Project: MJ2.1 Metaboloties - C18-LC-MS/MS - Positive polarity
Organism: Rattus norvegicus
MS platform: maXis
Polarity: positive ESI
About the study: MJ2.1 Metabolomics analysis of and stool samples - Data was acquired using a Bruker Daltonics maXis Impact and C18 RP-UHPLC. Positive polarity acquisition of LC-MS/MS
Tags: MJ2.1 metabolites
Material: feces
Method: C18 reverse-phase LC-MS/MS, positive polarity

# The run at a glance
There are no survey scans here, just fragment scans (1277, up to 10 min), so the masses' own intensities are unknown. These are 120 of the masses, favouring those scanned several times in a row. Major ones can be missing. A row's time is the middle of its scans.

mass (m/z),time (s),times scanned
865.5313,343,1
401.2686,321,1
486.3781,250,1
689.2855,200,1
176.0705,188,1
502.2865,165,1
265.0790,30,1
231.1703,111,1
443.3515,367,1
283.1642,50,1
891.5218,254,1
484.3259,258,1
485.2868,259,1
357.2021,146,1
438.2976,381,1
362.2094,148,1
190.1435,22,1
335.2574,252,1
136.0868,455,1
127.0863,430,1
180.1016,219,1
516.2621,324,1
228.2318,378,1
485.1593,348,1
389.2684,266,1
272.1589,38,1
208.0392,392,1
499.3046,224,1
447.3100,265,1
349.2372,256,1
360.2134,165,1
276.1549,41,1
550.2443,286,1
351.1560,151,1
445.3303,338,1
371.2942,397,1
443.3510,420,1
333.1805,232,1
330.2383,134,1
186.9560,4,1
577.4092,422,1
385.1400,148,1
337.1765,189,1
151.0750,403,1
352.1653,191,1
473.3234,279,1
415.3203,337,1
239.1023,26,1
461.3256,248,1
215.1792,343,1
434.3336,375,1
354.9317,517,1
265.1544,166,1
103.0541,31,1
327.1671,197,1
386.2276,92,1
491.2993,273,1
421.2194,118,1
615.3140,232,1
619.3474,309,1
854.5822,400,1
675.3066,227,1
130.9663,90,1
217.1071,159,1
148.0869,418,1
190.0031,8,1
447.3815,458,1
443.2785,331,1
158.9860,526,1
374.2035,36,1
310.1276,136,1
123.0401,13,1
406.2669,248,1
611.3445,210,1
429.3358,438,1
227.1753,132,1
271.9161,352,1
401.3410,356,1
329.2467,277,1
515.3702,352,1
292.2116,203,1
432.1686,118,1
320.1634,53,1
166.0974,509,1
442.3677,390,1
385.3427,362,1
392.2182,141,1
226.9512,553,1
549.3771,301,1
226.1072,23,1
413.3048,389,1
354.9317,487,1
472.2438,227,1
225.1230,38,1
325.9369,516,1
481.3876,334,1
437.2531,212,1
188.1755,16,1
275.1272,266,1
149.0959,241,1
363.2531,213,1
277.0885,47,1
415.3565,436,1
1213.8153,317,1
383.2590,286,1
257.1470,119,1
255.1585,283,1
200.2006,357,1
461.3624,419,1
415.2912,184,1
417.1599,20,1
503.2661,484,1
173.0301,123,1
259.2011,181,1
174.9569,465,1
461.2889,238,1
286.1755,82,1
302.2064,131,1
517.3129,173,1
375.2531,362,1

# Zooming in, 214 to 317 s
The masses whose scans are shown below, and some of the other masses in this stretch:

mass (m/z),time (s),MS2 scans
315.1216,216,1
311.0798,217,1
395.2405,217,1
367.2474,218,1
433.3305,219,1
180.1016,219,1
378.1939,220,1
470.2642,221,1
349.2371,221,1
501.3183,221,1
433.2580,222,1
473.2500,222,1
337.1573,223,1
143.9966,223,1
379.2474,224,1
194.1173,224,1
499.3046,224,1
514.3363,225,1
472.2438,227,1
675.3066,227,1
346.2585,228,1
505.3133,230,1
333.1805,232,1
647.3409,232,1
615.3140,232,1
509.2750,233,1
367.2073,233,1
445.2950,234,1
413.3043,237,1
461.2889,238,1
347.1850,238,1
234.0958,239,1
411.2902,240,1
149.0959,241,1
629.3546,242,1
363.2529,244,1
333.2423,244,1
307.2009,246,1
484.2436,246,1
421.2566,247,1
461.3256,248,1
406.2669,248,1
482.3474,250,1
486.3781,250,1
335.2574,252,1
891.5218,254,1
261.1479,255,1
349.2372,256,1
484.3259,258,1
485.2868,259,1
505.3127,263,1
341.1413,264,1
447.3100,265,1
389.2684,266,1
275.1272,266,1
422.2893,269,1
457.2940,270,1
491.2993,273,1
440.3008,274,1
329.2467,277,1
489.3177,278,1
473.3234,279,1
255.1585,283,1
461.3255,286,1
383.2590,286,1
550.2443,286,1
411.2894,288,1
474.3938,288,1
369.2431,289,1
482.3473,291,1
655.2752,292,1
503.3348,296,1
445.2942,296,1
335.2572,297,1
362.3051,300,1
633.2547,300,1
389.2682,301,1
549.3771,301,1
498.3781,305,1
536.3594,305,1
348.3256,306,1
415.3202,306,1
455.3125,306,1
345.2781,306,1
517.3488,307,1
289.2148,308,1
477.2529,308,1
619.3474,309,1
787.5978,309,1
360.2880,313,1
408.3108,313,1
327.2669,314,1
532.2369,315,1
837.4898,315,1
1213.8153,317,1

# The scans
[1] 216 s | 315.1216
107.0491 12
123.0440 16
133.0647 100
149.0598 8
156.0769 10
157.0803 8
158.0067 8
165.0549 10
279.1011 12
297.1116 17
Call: Ion C18H19O5+, likely [M+H]+ of C18H18O5; structure open.
Chance of each structure for C18H18O5 [M+H]+:
5-Hydroxyenterolactone, O=C1OCC(Cc2cccc(O)c2)C1Cc1cc(O)cc(O)c1 0.26
4'-Hydroxyenterolactone, O=C1OCC(Cc2ccc(O)c(O)c2)C1Cc1cccc(O)c1 0.10
4-Hydroxyenterolactone, O=C1OCC(Cc2cccc(O)c2)C1Cc1ccc(O)c(O)c1 0.08
6'-Hydroxyenterolactone, O=C1OCC(Cc2cc(O)ccc2O)C1Cc1cccc(O)c1 0.04
6-Hydroxyenterolactone, O=C1OCC(Cc2cccc(O)c2)C1Cc1cc(O)ccc1O 0.04
not listed 0.48
Peak assignments:
107.0491 = C7H7O+
123.0440 = C7H7O2+
133.0647 = C9H9O+
149.0598 = C9H9O2+
165.0549 = C9H9O3+
279.1011 = C18H15O3+ (loss of 2 H2O)
297.1116 = C18H17O4+ (loss of H2O)

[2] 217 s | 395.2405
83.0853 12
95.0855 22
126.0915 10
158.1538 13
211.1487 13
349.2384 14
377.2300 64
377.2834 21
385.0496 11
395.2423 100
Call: Neutral losses: H2O to 377.2300. Small ions: 158.1538 C9H20NO+, 126.0915 C7H12NO+, 95.0855 C7H11+, 83.0853 C6H11+.

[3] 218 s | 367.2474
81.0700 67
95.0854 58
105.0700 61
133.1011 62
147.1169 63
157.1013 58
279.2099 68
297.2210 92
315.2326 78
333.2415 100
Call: Ion C21H35O5+, likely [M+H]+ of C21H34O5; structure open.
Peak assignments:
81.0700 = C6H9+
95.0854 = C7H11+
105.0700 = C8H9+
133.1011 = C10H13+
147.1169 = C11H15+
157.1013 = C12H13+

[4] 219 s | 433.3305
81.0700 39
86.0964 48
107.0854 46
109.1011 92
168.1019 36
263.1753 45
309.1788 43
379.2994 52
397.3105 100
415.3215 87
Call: Neutral losses: 2 H2O to 397.3105, 3 H2O to 379.2994. Small ions: 109.1011 C8H13+, 107.0854 C8H11+, 86.0964 C5H12N+, 81.0700 C6H9+.

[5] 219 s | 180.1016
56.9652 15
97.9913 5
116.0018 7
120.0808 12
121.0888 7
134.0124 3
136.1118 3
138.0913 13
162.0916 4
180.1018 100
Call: Ion formula C10H14NO2+; adduct and structure open.
Peak assignments:
120.0808 = C8H10N+ (loss of C2H4O2)
121.0888 = C8H11N+•
136.1118 = C9H14N+ (loss of CO2)
138.0913 = C8H12NO+ (loss of C2H2O)
162.0916 = C10H12NO+ (loss of H2O)
180.1018 = C10H14NO2+ (precursor)

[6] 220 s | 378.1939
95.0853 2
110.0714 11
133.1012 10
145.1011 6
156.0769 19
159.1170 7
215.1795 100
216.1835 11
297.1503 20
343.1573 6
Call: Formula candidates: C20H29ClN3O2+, score 0.20. Small ions: 159.1170 C12H15+, 156.0769 C6H10N3O2+, 145.1011 C11H13+, 133.1012 C10H13+, 110.0714 C5H8N3+.

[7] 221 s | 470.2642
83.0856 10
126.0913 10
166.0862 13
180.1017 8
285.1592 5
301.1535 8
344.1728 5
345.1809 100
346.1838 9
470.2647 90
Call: Ion formula probably C26H36N3O5+. Possibly formed in the source.
Peak assignments:
83.0856 = C6H11+
126.0913 = C7H12NO+
166.0862 = C9H12NO2+
180.1017 = C10H14NO2+
285.1592 = C17H21N2O2+
301.1535 = C17H21N2O3+
345.1809 = C19H25N2O4+
470.2647 = C26H36N3O5+ (precursor)

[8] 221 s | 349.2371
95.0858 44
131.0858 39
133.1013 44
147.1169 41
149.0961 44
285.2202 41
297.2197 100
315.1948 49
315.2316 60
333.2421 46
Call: Comes out with scan 3, and together they fit one molecule, C21H34O5, as [M+H]+ there and [M+H-H2O]+ here. The ion is then C21H33O4+.
Peak assignments:
95.0858 = C7H11+
131.0858 = C10H11+
133.1013 = C10H13+
147.1169 = C11H15+
149.0961 = C10H13O+
285.2202 = C20H29O+ (loss of CH2O2 + H2O)
315.1948 = C20H27O3+

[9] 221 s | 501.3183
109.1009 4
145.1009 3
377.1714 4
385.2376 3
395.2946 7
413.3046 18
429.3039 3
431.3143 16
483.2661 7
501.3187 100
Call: Small ions: 145.1009 C11H13+, 109.1009 C8H13+.

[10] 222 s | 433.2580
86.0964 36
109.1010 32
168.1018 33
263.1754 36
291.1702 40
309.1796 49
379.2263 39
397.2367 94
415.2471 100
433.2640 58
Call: Neutral losses: H2O to 415.2471, 2 H2O to 397.2367, 3 H2O to 379.2263. Small ions: 109.1010 C8H13+, 86.0964 C5H12N+.

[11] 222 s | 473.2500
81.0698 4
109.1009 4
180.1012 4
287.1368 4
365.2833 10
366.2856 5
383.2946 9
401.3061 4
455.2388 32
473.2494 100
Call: Ion C25H38NaO7+, likely [M+Na]+ of C25H38O7; structure open.
Peak assignments:
81.0698 = C6H9+
109.1009 = C8H13+
455.2388 = C25H36NaO6+ (loss of H2O)
473.2494 = C25H38NaO7+ (precursor)

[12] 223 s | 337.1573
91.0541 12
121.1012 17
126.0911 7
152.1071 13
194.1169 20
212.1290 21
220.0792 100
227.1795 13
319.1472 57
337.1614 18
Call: Ion C17H25N2O3S+, likely [M+H]+ of C17H24N2O3S; structure open. This scan alone may not settle the call.
Peak assignments:
91.0541 = C7H7+
121.1012 = C9H13+
126.0911 = C7H12NO+
152.1071 = C9H14NO+
194.1169 = C11H16NO2+
212.1290 = C11H18NO3+
220.0792 = C12H14NOS+
319.1472 = C17H23N2O2S+ (loss of H2O)
337.1614 = C17H25N2O3S+ (precursor)

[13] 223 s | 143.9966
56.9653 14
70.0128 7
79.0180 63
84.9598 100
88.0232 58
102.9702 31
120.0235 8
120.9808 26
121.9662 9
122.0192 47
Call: Small ions: 79.0180 C5H3O+.

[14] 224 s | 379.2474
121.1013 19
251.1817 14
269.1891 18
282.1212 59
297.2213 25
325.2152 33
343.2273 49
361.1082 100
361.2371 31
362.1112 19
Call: Ion formula probably C22H35O5+.

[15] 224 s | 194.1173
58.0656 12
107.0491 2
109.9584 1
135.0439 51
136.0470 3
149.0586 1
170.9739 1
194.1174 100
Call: Tentatively (4-carboxyphenyl)methyl-trimethylazanium, C[N+](C)(C)Cc1ccc(C(=O)O)cc1 (C11H16NO2, [M]+).
Chance of each structure for C11H16NO2 [M]+:
(4-carboxyphenyl)methyl-trimethylazanium, C[N+](C)(C)Cc1ccc(C(=O)O)cc1 0.57
(3-carboxyphenyl)methyl-trimethylazanium, C[N+](C)(C)Cc1cccc(C(=O)O)c1 0.06
not listed 0.37
Peak assignments:
58.0656 = C3H8N+
135.0439 = C8H7O2+ (loss of C3H9N)
194.1174 = C11H16NO2+ (precursor)

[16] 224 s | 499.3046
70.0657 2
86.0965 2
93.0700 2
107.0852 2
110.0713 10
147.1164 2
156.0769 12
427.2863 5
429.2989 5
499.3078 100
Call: Small ions: 156.0769 C6H10N3O2+, 147.1164 C11H15+, 110.0713 C5H8N3+, 107.0852 C8H11+, 93.0700 C7H9+, 86.0965 C5H12N+, 70.0657 C4H8N+.

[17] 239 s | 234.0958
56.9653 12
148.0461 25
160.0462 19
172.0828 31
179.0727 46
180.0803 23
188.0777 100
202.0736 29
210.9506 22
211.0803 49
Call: Unknown.

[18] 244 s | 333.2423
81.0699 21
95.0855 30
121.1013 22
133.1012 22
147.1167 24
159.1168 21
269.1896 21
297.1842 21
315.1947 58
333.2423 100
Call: Ion C21H33O3+, likely [M+H]+ of C21H32O3; structure open.
Chance of each structure for C21H32O3 [M+H]+:
Alfaxalone, CC(=O)C1CCC2C3CCC4CC(O)CCC4(C)C3C(=O)CC12C 0.48
21-Hydroxypregnenolone, CC12CCC(O)CC1=CCC1C2CCC2(C)C(C(=O)CO)CCC12 0.14
CC(=O)C1=CC(O)C2C3CCC4CC(O)CCC4(C)C3CCC12C 0.11
CC(=O)C12OC1CC1C3CCC4CC(O)CCC4(C)C3CCC12C 0.05
CC(=O)C1CCC2C3CC(=O)C4CC(O)CCC4(C)C3CCC12C 0.04
not listed 0.18
Peak assignments:
81.0699 = C6H9+
95.0855 = C7H11+
121.1013 = C9H13+
133.1012 = C10H13+
147.1167 = C11H15+
159.1168 = C12H15+
269.1896 = C19H25O+
333.2423 = C21H33O3+ (precursor)

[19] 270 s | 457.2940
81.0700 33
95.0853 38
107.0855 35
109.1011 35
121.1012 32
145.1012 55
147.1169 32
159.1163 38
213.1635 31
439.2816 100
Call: Ion formula probably C28H41O5+. This scan alone may not settle the call.
Peak assignments:
81.0700 = C6H9+
95.0853 = C7H11+
107.0855 = C8H11+
109.1011 = C8H13+
121.1012 = C9H13+
145.1012 = C11H13+
147.1169 = C11H15+
159.1163 = C12H15+
213.1635 = C16H21+

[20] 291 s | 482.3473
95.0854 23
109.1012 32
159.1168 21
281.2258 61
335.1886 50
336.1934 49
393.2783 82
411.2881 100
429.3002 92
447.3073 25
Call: Ion C27H48NO6+, likely [M+NH4]+ of C27H44O6; structure open.
Chance of each structure for C27H44O6 [M+NH4]+:
CC(CC=CC(CO)C(=O)O)C1CCC2C3C(O)CC4CC(O)CCC4(C)C3CC(O)C12C 0.11
not listed 0.89
Peak assignments:
95.0854 = C7H11+
109.1012 = C8H13+
159.1168 = C12H15+
336.1934 = C19H28O5+•
393.2783 = C27H37O2+
411.2881 = C27H39O3+
429.3002 = C27H41O4+ (loss of 2 H2O + NH3)

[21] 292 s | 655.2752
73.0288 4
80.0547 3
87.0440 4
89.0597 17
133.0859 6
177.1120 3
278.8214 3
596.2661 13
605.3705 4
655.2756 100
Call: Formula candidates: C36H39N4O8+, score 0.10. Small ions: 133.0859 C6H13O3+, 89.0597 C4H9O2+, 87.0440 C4H7O2+, 73.0288 C3H5O2+.

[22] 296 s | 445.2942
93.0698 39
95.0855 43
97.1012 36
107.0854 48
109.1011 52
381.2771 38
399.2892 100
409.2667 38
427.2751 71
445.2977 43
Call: Ion formula C27H41O5+; adduct and structure open.
Peak assignments:
93.0698 = C7H9+
95.0855 = C7H11+
97.1012 = C7H13+
107.0854 = C8H11+
109.1011 = C8H13+
399.2892 = C26H39O3+ (loss of CH2O2)
445.2977 = C27H41O5+ (precursor)

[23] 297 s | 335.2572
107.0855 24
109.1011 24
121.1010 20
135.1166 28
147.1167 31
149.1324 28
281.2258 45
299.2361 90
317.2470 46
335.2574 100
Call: [M+H]+ of C21H34O3. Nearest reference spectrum 11-Keto-pregnanediol, CC(O)C1CCC2C3CCC4CC(O)CCC4(C)C3C(=O)CC12C; the fit is partial, so an isomer is as likely.
Peak assignments:
107.0855 = C8H11+
109.1011 = C8H13+
121.1010 = C9H13+
135.1166 = C10H15+
147.1167 = C11H15+
149.1324 = C11H17+
281.2258 = C21H29+ (loss of 3 H2O)
299.2361 = C21H31O+ (loss of 2 H2O)
317.2470 = C21H33O2+ (loss of H2O)
335.2574 = C21H35O3+ (precursor)

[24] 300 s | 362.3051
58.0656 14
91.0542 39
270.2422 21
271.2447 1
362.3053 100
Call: Ion formula C23H40NO2+; adduct and structure open.
Peak assignments:
58.0656 = C3H8N+
91.0542 = C7H7+
270.2422 = C16H32NO2+ (loss of C7H8)
362.3053 = C23H40NO2+ (precursor)

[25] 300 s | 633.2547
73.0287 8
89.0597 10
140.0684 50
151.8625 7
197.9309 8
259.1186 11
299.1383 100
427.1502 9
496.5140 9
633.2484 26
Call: Small ions: 89.0597 C4H9O2+, 73.0287 C3H5O2+.

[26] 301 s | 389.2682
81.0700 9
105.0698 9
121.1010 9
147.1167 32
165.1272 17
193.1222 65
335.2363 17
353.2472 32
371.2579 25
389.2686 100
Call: Ion C24H37O4+, likely [M+H]+ of C24H36O4; structure open. Likely class: Steroids and steroid derivatives.
Chance of each structure for C24H36O4 [M+H]+:
3beta-Hydroxy-11-oxo-5beta-chol-8-en-24-oic Acid, CC(CCC(=O)O)C1CCC2C3=C(C(=O)CC21C)C1(C)CCC(O)CC1CC3 0.18
3beta-Hydroxy-7-oxochol-5-en-24-oic Acid, CC(CCC(=O)O)C1CCC2C3C(=O)C=C4CC(O)CCC4(C)C3CCC12C 0.09
3,6-Diketocholanic acid, CC(CCC(=O)O)C1CCC2C3CC(=O)C4CC(=O)CCC4(C)C3CCC12C 0.04
not listed 0.69
Peak assignments:
81.0700 = C6H9+
105.0698 = C8H9+
121.1010 = C9H13+
147.1167 = C11H15+
165.1272 = C11H17O+
193.1222 = C12H17O2+
335.2363 = C24H31O+ (loss of 3 H2O)
353.2472 = C24H33O2+ (loss of 2 H2O)
371.2579 = C24H35O3+ (loss of H2O)
389.2686 = C24H37O4+ (precursor)

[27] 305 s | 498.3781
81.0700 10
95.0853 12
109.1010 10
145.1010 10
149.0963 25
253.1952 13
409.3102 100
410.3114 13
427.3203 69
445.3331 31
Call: Ion C28H52NO6+, likely [M+NH4]+ of C28H48O6; structure open.
Chance of each structure for C28H48O6 [M+NH4]+:
CC(C)C(CCC(C)C1CCC2C3C(O)CC4CC(O)C(O)CC4(C)C3CC(O)C12C)C(=O)O 0.06
CC(CCC(C)(O)C(C)C(=O)O)C1CCC2C3C(O)CC4CC(O)CCC4(C)C3CC(O)C12C 0.04
not listed 0.90
Peak assignments:
81.0700 = C6H9+
95.0853 = C7H11+
109.1010 = C8H13+
145.1010 = C11H13+
149.0963 = C10H13O+
253.1952 = C19H25+
409.3102 = C28H41O2+
427.3203 = C28H43O3+

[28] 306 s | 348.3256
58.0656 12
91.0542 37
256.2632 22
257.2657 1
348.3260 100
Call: Ion formula C23H42NO+; adduct and structure open.
Peak assignments:
58.0656 = C3H8N+
91.0542 = C7H7+
256.2632 = C16H34NO+ (loss of C7H8)
348.3260 = C23H42NO+ (precursor)

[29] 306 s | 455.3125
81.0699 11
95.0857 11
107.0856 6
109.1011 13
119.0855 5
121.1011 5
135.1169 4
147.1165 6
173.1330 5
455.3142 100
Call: Ion formula probably C27H44NaO4+. This scan alone may not settle the call.
Chance of each structure for C27H44O4 [M+Na]+:
Calcitetrol, C=C1C(=CC=C2CCCC3(C)C2CCC3C(C)CCC(O)C(C)(C)O)CC(O)CC1O 0.08
1alpha,23S,25-trihydroxycholecalciferol, C=C1C(=CC=C2CCCC3(C)C2CCC3C(C)CC(O)CC(C)(C)O)CC(O)CC1O 0.05
1-alpha-25,26-dihydroxy-vitamin D3, C=C1C(=CC=C2CCCC3(C)C2CCC3C(C)CCCC(C)(O)CO)CC(O)CC1O 0.03
C=C1C(=CC=C2CCCC3(C)C2CCC3C(C)OCCCC(C)(C)O)CC(O)CC1O 0.03
not listed 0.81
Peak assignments:
81.0699 = C6H9+
95.0857 = C7H11+
107.0856 = C8H11+
109.1011 = C8H13+
119.0855 = C9H11+
121.1011 = C9H13+
135.1169 = C10H15+
147.1165 = C11H15+
173.1330 = C13H17+
455.3142 = C27H44NaO4+ (precursor)

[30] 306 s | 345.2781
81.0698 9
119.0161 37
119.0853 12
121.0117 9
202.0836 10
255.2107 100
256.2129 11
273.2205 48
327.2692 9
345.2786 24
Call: Ion formula C23H37O2+; adduct and structure open.
Chance of each structure for C23H36O2 [M+H]+:
CC(=O)C(C)C1CCC2C3CC=C4CC(O)CCC4(C)C3CCC12C 0.41
CC(C1CO1)C1CCC2C3CC=C4CC(O)CCC4(C)C3CCC12C 0.07
CC(=O)C(C)C1CCC2C3CCC4C(CCC5(O)CC45)C3CCC12C 0.05
CC1C2=CCC3C(CCC4(C)C(OC5CC5)CCC34)C2(C)CCC1O 0.04
CC1(OC2CCC3C4CC=C5CC(O)CCC5(C)C4CCC23C)CC1 0.04
not listed 0.39
Peak assignments:
81.0698 = C6H9+
119.0853 = C9H11+
255.2107 = C19H27+ (loss of C4H10O2)
273.2205 = C19H29O+ (loss of C4H8O)
327.2692 = C23H35O+ (loss of H2O)
345.2786 = C23H37O2+ (precursor)

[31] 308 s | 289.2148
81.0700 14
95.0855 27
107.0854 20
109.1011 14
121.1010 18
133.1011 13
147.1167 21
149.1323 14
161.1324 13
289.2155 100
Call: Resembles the [M+H-2H2O]+ spectrum of ChenoDeoxyCholic acid (CC(CCC(=O)O)C1CCC2C3C(O)CC4CC(O)CCC4(C)C3CCC12C, m/z 357.2788); the precursor differs by -C5H8. Ion formula C19H29O2+. Treat the relationship as a lead only.
Peak assignments:
81.0700 = C6H9+
95.0855 = C7H11+
107.0854 = C8H11+
109.1011 = C8H13+
121.1010 = C9H13+
133.1011 = C10H13+
147.1167 = C11H15+
149.1323 = C11H17+
161.1324 = C12H17+
289.2155 = C19H29O2+ (precursor)

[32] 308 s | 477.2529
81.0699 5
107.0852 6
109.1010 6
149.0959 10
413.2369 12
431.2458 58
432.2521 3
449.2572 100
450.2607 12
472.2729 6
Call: Formula candidates: C24H37N4O4S+, score 0.41. Neutral losses: CO to 449.2572, CH2O2 + H2O to 413.2369. Small ions: 149.0959 C10H13O+, 109.1010 C8H13+, 107.0852 C8H11+, 81.0699 C6H9+.

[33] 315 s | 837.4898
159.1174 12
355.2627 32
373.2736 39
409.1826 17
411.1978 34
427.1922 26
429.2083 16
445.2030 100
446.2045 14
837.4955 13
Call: Small ions: 159.1174 C12H15+.

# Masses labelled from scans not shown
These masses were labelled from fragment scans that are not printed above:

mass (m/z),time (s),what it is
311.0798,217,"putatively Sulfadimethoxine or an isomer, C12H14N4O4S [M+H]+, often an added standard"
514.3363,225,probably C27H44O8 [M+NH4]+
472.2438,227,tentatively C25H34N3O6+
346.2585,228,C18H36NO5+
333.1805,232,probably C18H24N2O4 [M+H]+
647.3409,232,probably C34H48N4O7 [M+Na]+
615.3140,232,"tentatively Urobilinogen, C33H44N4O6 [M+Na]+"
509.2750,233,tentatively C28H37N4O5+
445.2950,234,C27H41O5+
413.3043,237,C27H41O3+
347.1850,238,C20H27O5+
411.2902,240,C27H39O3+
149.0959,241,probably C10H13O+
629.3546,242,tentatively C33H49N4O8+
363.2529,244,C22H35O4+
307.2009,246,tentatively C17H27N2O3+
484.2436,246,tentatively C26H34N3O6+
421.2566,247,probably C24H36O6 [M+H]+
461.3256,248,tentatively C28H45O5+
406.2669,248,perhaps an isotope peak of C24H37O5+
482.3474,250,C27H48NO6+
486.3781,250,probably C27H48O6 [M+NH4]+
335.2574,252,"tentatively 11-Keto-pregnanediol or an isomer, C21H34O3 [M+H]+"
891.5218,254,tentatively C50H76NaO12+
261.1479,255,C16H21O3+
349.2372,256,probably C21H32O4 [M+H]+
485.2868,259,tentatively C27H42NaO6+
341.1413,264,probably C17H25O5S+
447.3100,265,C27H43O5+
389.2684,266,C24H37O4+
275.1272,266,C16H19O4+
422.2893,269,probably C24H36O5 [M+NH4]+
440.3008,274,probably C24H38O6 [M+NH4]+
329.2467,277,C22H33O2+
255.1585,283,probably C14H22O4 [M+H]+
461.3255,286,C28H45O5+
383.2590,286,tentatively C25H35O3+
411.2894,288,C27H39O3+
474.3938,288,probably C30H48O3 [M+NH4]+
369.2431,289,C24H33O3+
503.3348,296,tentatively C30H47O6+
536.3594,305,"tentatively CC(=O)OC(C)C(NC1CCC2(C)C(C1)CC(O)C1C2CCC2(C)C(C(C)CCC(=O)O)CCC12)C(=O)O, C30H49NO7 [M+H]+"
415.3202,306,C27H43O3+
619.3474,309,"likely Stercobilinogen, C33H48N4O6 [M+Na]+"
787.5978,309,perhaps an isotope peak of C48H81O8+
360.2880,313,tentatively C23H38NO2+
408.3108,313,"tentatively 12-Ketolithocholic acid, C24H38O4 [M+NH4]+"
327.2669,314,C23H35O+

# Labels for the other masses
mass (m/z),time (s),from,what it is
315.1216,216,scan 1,probably C18H18O5 [M+H]+
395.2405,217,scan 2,unknown
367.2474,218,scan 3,probably C21H34O5 [M+H]+
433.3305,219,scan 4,unknown
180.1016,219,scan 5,C10H14NO2+
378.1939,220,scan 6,unknown
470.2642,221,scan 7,tentatively C26H36N3O5+
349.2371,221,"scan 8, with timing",probably [M+H-H2O]+ of the molecule that gives 367.2474 (C21H34O5)
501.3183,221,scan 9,unknown
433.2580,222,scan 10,unknown
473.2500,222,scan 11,probably C25H38O7 [M+Na]+
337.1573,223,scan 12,probably C17H24N2O3S [M+H]+
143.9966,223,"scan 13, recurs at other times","unknown (perhaps background, or a peak's tail)"
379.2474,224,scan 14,tentatively C22H35O5+
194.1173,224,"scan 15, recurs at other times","tentatively (4-carboxyphenyl)methyl-trimethylazanium, C11H16NO2 [M]+, usually a lab contaminant (perhaps background, or a peak's tail)"
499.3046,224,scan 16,unknown
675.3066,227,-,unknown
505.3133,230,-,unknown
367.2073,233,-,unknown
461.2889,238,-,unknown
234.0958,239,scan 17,unknown
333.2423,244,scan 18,probably C21H32O3 [M+H]+
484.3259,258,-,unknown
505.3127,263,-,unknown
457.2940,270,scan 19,tentatively C28H41O5+
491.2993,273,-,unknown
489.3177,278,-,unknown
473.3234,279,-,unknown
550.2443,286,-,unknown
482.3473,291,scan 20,probably C27H44O6 [M+NH4]+
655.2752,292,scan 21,unknown
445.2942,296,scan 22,C27H41O5+
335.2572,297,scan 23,"tentatively 11-Keto-pregnanediol or an isomer, C21H34O3 [M+H]+"
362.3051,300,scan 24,C23H40NO2+
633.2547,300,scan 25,unknown
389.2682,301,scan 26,probably C24H36O4 [M+H]+
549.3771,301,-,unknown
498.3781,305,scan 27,probably C28H48O6 [M+NH4]+
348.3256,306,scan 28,C23H42NO+
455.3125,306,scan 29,tentatively C27H44NaO4+
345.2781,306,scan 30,C23H37O2+
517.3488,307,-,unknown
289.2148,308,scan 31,C19H29O2+
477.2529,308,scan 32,unknown
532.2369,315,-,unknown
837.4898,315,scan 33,unknown
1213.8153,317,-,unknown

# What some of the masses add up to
- At 218 s, 2 masses probably come from one molecule, C21H34O5: 367.2474 [M+H]+ and 349.2371 [M+H-H2O]+.